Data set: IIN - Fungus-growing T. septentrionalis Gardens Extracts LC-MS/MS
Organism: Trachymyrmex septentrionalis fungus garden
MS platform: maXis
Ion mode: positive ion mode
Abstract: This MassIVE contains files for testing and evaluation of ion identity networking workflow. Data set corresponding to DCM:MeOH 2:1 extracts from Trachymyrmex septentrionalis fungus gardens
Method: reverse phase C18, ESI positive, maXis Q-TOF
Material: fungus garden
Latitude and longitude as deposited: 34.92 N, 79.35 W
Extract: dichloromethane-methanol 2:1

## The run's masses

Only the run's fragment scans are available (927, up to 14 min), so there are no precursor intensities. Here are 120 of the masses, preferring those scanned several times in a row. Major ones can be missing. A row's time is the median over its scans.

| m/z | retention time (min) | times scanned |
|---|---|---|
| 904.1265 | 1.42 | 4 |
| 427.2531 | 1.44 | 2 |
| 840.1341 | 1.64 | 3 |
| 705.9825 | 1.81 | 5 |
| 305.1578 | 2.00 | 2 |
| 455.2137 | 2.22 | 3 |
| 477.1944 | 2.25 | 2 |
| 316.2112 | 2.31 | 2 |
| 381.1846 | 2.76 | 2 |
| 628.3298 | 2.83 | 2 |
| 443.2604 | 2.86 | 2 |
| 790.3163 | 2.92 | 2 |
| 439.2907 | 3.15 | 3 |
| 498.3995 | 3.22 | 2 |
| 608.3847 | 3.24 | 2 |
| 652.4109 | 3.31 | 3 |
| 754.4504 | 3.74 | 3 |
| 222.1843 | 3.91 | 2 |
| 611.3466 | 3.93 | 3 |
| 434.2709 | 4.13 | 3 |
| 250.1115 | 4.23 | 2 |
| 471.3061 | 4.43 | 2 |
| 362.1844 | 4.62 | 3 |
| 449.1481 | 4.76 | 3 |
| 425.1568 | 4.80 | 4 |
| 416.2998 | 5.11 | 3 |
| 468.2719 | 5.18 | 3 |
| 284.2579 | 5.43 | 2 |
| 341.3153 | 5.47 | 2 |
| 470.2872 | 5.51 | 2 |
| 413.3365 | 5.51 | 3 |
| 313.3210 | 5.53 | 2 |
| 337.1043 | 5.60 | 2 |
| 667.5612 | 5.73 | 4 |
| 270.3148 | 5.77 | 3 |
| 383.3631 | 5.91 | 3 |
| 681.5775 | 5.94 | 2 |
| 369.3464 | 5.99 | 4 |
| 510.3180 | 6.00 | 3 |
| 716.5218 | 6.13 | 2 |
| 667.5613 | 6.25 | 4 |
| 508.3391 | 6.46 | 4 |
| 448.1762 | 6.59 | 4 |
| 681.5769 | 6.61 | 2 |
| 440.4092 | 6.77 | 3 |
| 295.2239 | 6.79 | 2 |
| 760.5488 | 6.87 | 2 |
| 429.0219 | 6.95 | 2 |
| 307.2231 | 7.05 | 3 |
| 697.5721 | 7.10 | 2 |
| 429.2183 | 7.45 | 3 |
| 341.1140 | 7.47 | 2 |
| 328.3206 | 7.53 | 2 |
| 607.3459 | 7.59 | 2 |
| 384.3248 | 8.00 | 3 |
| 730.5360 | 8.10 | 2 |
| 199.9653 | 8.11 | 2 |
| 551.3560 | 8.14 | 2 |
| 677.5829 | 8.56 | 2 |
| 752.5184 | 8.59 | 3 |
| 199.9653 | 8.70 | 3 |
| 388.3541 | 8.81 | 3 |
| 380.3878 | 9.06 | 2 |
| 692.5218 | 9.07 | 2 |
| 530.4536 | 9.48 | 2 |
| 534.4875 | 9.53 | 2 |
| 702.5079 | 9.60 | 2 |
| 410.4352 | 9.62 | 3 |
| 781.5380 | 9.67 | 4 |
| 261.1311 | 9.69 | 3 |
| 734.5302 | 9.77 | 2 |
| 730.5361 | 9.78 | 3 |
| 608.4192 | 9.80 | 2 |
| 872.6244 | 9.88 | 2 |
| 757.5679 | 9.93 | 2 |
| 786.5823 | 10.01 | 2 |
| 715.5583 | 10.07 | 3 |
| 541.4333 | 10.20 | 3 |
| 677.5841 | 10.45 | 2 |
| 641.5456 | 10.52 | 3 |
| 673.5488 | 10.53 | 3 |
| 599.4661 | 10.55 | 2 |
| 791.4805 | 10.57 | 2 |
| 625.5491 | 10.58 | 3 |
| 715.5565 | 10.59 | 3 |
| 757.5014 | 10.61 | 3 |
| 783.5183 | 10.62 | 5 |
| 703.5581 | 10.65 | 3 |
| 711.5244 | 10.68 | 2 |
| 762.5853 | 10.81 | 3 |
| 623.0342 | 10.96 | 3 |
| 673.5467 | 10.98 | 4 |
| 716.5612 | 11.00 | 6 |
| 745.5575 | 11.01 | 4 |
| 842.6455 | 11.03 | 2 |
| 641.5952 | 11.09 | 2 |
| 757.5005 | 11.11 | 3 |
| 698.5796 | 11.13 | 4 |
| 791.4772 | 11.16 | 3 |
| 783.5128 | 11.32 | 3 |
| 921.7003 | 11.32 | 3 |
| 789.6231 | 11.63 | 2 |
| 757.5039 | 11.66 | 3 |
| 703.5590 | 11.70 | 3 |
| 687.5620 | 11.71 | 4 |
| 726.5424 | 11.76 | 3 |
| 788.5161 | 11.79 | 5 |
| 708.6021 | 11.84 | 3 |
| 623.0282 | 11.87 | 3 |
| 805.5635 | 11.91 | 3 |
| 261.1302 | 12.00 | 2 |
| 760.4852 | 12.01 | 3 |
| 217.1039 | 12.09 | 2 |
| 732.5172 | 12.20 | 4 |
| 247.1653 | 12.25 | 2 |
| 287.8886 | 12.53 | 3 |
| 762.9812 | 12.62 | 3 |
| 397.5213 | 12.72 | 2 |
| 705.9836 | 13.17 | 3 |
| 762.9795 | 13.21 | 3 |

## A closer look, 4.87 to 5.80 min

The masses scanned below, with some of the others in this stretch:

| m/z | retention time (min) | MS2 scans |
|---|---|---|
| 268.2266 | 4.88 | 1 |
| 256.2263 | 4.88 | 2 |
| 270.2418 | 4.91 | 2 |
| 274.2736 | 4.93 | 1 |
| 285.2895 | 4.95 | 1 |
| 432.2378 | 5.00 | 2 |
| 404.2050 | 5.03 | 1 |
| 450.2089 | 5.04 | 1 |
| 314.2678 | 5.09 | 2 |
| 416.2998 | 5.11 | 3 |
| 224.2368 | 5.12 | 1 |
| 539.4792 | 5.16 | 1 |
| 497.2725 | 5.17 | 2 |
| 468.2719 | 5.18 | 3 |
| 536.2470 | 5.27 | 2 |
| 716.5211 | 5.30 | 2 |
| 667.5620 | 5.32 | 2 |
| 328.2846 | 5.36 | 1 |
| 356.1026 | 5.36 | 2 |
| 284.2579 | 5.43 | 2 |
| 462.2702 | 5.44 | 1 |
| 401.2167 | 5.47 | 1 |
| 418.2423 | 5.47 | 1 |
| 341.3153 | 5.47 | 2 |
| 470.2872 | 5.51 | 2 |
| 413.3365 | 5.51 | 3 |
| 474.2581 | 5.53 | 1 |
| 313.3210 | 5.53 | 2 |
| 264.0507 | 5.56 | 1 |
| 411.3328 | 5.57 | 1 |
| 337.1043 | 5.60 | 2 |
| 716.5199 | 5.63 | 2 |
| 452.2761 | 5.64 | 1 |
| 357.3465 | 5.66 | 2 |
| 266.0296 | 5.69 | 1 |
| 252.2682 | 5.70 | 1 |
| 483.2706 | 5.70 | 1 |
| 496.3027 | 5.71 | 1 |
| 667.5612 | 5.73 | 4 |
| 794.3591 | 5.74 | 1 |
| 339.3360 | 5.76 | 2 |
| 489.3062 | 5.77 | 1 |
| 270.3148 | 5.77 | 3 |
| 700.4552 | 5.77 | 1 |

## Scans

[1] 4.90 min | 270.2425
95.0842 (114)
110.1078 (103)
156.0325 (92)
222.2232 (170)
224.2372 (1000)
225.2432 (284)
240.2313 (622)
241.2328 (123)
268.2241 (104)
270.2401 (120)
C16H32NO2+; most likely C16H31NO2 as [M+H]+. No structure assigned.
Peak assignments: m/z 95.0842 C7H11+; m/z 222.2232 C15H28N+; m/z 224.2372 C15H30N+; m/z 240.2313 C15H30NO+; m/z 270.2401 precursor

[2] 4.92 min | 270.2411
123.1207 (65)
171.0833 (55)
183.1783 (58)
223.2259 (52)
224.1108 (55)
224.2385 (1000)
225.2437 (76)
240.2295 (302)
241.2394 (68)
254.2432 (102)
C16H32NO2+; most likely C16H31NO2 as [M+H]+. No structure assigned.
Peak assignments: m/z 224.2385 C15H30N+

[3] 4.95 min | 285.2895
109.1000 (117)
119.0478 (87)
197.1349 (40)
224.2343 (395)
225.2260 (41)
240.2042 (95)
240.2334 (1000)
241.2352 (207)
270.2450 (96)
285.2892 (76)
C17H37N2O+; most likely C17H36N2O as [M+H]+. No structure assigned.
Peak assignments: m/z 109.1000 C8H13+; m/z 240.2334 C15H30NO+; m/z 285.2892 precursor
Possible structures for C17H36N2O [M+H]+ (probability): N-[2-(dimethylamino)ethyl]tridecanamide, CCCCCCCCCCCCC(=O)NCCN(C)C (0.20); N-[3-(Dimethylamino)propyl]dodecanamide, CCCCCCCCCCCC(=O)NCCCN(C)C (0.09); none of these (0.71)

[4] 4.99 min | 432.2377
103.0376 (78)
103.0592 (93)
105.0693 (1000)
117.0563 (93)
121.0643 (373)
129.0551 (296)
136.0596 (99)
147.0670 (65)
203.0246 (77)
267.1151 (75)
C24H34NO6+; most likely C24H30O6 as [M+NH4]+. No structure assigned.
Peak assignments: m/z 103.0376 C4H7O3+; m/z 105.0693 C8H9+; m/z 121.0643 C8H9O+; m/z 129.0551 C6H9O3+

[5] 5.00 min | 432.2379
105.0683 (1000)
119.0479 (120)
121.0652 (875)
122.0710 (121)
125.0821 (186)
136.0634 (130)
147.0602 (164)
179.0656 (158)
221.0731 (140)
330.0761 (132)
The ion is C24H34NO6+. This scan alone may not settle the call. Much of the strong signal is not assigned to this ion.

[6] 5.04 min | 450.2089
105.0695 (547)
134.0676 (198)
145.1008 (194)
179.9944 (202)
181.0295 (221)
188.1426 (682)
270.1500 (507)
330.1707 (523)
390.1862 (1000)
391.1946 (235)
Neutral losses: C2H4O2 to 390.1862. Fragments with one fitting formula: 145.1008 C11H13+, 105.0695 C8H9+. No confident formula. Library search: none.

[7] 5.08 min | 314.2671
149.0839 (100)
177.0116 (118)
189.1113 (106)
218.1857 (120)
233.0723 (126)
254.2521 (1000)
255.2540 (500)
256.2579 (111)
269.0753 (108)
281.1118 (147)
The ion is C18H36NO3+. This scan alone may not settle the call. Much of the strong signal is not assigned to this ion.

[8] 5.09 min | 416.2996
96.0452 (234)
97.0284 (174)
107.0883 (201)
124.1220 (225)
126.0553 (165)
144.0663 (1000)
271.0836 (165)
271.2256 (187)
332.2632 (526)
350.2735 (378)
Ion formula probably C22H42NO6+. Much of the strong signal is not assigned to this ion.

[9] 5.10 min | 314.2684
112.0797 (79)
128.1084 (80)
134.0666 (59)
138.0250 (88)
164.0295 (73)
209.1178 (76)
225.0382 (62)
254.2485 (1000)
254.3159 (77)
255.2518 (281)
C18H36NO3+; most likely C18H35NO3 as [M+H]+. No structure assigned.
Peak assignments: m/z 254.2485 C16H32NO+

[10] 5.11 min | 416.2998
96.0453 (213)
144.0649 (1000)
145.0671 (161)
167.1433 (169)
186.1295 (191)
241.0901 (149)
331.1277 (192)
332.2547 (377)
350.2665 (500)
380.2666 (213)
Ion formula probably C22H42NO6+.
Peak assignments: m/z 96.0453 C5H6NO+; m/z 144.0649 C6H10NO3+; m/z 167.1433 C11H19O+

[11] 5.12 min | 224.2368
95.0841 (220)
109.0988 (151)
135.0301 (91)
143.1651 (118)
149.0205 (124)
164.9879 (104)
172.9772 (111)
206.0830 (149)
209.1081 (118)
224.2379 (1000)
Ion formula probably C15H30N+. Possibly formed in the source.

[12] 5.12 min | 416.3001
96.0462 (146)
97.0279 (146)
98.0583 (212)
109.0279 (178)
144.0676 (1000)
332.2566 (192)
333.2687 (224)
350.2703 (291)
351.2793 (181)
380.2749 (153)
Ion formula probably C22H42NO6+. Much of the strong signal is not assigned to this ion.

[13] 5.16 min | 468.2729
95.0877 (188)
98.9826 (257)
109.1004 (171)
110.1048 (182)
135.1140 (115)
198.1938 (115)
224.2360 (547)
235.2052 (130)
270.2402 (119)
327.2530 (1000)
C21H43NO8P+; most likely C21H42NO8P as [M+H]+. No structure assigned.
Peak assignments: m/z 109.1004 C8H13+; m/z 224.2360 C15H30N+; m/z 235.2052 C16H27O+; m/z 270.2402 C16H32NO2+; m/z 327.2530 C19H35O4+

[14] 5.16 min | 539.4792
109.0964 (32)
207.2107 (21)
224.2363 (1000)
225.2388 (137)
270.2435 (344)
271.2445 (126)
The ion is C32H63N2O4+.
Peak assignments: m/z 224.2363 C15H30N+; m/z 270.2435 C16H32NO2+
Possible structures for C16H31NO2 [2M+H]+ (probability): 2-aminohexadec-9-enoic acid, CCCCCCC=CCCCCCCC(N)C(=O)O (0.19); 6-decylpiperidine-2-carboxylic acid, CCCCCCCCCCC1CCCC(C(=O)O)N1 (0.10); 1-aminocyclopentadecane-1-carboxylic acid, NC1(C(=O)O)CCCCCCCCCCCCCC1 (0.06); CCCCCCCCCCCC1CCC(C(=O)O)N1 (in silico) (0.03); none of these (0.62)

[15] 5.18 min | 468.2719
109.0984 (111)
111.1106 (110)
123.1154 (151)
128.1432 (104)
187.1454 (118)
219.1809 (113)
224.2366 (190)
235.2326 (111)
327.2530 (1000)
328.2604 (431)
C21H43NO8P+; most likely C21H42NO8P as [M+H]+. No structure assigned.
Peak assignments: m/z 123.1154 C9H15+; m/z 128.1432 C8H18N+; m/z 224.2366 C15H30N+; m/z 327.2530 C19H35O4+

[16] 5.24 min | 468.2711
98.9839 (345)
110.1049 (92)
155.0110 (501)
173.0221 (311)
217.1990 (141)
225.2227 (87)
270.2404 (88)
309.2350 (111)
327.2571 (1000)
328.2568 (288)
The ion is C21H43NO8P+.

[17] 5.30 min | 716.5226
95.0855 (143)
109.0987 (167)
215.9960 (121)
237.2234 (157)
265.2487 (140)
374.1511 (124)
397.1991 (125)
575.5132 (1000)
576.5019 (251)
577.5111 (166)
Ion formula probably C39H75NO8P+.

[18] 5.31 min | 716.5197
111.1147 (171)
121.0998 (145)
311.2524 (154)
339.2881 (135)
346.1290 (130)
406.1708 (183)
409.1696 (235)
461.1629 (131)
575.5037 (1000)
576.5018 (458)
Lipid: PE 34:2 (C39H74NO8P, [M+H]+).
Peak assignments: m/z 121.0998 C9H13+; m/z 339.2881 C21H39O3+; m/z 575.5037 C37H67O4+

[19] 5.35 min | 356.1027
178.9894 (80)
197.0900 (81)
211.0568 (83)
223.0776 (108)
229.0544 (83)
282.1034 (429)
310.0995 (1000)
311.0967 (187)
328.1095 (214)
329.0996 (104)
Neutral losses: CO to 328.1095, CH2O2 to 310.0995, C2H2O3 to 282.1034. No confident formula. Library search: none.

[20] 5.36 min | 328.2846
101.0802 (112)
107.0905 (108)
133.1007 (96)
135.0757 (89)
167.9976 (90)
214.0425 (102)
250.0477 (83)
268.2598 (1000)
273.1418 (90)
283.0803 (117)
No confident formula. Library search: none.

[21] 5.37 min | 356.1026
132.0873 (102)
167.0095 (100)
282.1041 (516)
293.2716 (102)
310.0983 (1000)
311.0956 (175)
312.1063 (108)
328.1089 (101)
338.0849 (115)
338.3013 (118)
Ion formula probably C21H14N3O3+.

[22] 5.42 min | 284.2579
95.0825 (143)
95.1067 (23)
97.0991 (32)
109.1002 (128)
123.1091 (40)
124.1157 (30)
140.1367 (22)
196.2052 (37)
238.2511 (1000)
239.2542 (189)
Neutral losses: CH2O2 to 238.2511. Formula candidates: C17H34NO2+, score 0.72. The first would be C17H33NO2 as [M+H]+. Assuming C17H34NO2+: assigned product ions: 238.2511 C16H32N+, 109.1002 C8H13+. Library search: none.

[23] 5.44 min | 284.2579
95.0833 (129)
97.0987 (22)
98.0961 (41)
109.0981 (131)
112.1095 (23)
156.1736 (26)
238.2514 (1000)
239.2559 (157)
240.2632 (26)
Neutral losses: CH2O2 to 238.2514. Formula candidates: C17H34NO2+, score 0.74. The first would be C17H33NO2 as [M+H]+. Assuming C17H34NO2+: fragment formulas: 238.2514 C16H32N+, 98.0961 C6H12N+. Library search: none.

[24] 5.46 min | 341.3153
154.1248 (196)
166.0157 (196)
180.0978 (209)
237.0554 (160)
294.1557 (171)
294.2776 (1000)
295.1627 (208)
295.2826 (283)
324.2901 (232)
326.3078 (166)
Ion formula probably C20H41N2O2+. Much of the strong signal is not assigned to this ion.

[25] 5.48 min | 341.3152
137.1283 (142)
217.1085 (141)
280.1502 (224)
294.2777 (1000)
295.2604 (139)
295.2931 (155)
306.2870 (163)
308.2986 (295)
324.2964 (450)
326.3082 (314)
Ion formula probably C20H41N2O2+. Much of the strong signal is not assigned to this ion.

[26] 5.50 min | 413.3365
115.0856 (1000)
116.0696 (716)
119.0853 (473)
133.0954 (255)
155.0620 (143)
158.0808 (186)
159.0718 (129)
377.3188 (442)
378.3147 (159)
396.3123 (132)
C23H45N2O4+; most likely C23H44N2O4 as [M+H]+. No structure assigned. Class: Carboxylic acids and derivatives.
Peak assignments: m/z 115.0856 C5H11N2O+; m/z 116.0696 C5H10NO2+; m/z 119.0853 C9H11+; m/z 158.0808 C7H12NO3+; m/z 377.3188 C23H41N2O2+; m/z 396.3123 C23H42NO4+

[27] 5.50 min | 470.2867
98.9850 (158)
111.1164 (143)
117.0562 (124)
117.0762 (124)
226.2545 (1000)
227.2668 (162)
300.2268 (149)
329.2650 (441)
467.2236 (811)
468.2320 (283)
Fragments with one fitting formula: 111.1164 C8H15+. No confident formula. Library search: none.

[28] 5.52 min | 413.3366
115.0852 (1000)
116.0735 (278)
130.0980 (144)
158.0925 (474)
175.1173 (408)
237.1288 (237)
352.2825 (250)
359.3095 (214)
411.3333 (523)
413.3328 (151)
C23H45N2O4+; most likely C23H44N2O4 as [M+H]+. No structure assigned. Class: Carboxylic acids and derivatives. This scan alone may not settle the call.
Peak assignments: m/z 115.0852 C5H11N2O+; m/z 352.2825 C21H38NO3+; m/z 413.3328 precursor

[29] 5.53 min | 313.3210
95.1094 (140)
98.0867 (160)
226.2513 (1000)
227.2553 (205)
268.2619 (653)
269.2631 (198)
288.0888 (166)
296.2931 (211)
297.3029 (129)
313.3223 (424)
C19H41N2O+; most likely C19H40N2O as [M+H]+. No structure assigned.
Peak assignments: m/z 226.2513 C15H32N+; m/z 268.2619 C17H34NO+; m/z 296.2931 C19H38NO+; m/z 313.3223 precursor

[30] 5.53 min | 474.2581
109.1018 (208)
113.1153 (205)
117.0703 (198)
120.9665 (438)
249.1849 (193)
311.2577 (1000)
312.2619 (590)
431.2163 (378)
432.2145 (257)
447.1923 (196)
Fragments with one fitting formula: 117.0703 C9H9+, 109.1018 C8H13+. No confident formula. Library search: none.

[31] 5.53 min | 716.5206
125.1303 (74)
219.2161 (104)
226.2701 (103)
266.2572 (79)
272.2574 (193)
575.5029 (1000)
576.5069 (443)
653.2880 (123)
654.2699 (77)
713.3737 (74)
Fragments are those of a phosphatidylethanolamine. Mass fits PE 34:2, C39H74NO8P, as [M+H]+.
Peak assignments: m/z 272.2574 C16H34NO2+; m/z 575.5029 C37H67O4+

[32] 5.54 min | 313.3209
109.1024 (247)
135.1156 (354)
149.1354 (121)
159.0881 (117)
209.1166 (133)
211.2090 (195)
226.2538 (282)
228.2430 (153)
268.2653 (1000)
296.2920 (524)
C19H41N2O+; most likely C19H40N2O as [M+H]+. No structure assigned.
Peak assignments: m/z 109.1024 C8H13+; m/z 135.1156 C10H15+; m/z 226.2538 C15H32N+; m/z 268.2653 C17H34NO+
Possible structures for C19H40N2O [M+H]+ (probability): N-[3-(dimethylamino)propyl]tetradecanamide, CCCCCCCCCCCCCC(=O)NCCCN(C)C (0.19); none of these (0.81)

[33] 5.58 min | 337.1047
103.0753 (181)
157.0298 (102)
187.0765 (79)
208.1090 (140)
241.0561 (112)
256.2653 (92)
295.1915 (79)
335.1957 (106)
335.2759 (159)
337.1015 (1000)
Ion formula probably C18H18NaO5+. Another ion of the same compound would help confirm this.

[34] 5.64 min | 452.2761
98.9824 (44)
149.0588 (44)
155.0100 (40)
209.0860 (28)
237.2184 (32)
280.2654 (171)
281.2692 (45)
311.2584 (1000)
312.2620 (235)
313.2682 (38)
lysophosphatidylethanolamine; LPE 16:1; C21H42NO7P; [M+H]+.
Peak assignments: m/z 149.0588 C9H9O2+; m/z 155.0100 C3H8O5P+; m/z 280.2654 C18H34NO+; m/z 311.2584 C19H35O3+

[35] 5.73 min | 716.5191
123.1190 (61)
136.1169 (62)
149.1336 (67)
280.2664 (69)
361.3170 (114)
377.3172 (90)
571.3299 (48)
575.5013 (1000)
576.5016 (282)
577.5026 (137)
Lipid: PE 34:2 (C39H74NO8P, [M+H]+). Only the total of carbons and double bonds is known.
Peak assignments: m/z 149.1336 C11H17+; m/z 575.5013 C37H67O4+

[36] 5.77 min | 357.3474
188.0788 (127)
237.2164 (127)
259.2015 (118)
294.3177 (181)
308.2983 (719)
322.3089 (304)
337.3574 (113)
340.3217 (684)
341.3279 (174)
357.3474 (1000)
Neutral losses: NH3 to 340.3217, H2O + NH3 to 322.3089. No confident formula. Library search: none.

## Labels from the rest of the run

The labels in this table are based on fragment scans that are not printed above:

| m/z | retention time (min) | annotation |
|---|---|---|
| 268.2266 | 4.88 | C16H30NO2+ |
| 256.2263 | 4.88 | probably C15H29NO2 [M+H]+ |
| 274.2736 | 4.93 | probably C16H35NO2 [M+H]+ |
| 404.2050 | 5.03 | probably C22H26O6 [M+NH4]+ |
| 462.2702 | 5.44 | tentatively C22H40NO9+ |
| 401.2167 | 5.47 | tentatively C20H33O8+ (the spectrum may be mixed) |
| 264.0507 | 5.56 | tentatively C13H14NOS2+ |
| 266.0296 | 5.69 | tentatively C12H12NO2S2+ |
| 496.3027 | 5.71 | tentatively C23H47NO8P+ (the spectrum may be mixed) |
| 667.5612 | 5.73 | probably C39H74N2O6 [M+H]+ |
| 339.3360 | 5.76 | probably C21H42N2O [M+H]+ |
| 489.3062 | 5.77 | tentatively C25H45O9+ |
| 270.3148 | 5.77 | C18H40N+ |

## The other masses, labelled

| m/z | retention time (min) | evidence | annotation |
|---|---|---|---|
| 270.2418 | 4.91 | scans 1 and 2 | probably C16H31NO2 [M+H]+ |
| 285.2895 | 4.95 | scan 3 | probably C17H36N2O [M+H]+ |
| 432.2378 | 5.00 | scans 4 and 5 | probably C24H30O6 [M+NH4]+ |
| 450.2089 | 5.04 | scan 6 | unlabelled |
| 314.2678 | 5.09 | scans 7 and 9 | probably C18H35NO3 [M+H]+ |
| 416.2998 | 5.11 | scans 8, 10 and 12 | tentatively C22H42NO6+ (the spectrum may be mixed) |
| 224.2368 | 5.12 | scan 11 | tentatively C15H30N+ |
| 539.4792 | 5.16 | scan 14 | C32H63N2O4+ |
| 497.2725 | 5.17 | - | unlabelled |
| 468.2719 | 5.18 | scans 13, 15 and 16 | probably C21H42NO8P [M+H]+ |
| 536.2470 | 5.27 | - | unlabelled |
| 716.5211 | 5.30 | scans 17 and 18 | PE 34:2, C39H74NO8P [M+H]+ |
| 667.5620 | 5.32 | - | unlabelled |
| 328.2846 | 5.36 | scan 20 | unlabelled |
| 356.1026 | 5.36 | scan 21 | tentatively C21H14N3O3+ |
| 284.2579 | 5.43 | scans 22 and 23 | unlabelled |
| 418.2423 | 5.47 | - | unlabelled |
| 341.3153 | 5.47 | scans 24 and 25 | tentatively C20H41N2O2+ (the spectrum may be mixed) |
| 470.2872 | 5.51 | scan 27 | unlabelled |
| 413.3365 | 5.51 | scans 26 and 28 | probably C23H44N2O4 [M+H]+ |
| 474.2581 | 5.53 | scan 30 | unlabelled |
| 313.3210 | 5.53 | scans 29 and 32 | probably C19H40N2O [M+H]+ |
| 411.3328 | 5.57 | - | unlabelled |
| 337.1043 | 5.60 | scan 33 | tentatively C18H18NaO5+ |
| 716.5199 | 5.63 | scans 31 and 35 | PE 34:2, C39H74NO8P [M+H]+ |
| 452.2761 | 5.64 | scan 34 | LPE 16:1, C21H42NO7P [M+H]+ |
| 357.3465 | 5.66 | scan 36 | unlabelled |
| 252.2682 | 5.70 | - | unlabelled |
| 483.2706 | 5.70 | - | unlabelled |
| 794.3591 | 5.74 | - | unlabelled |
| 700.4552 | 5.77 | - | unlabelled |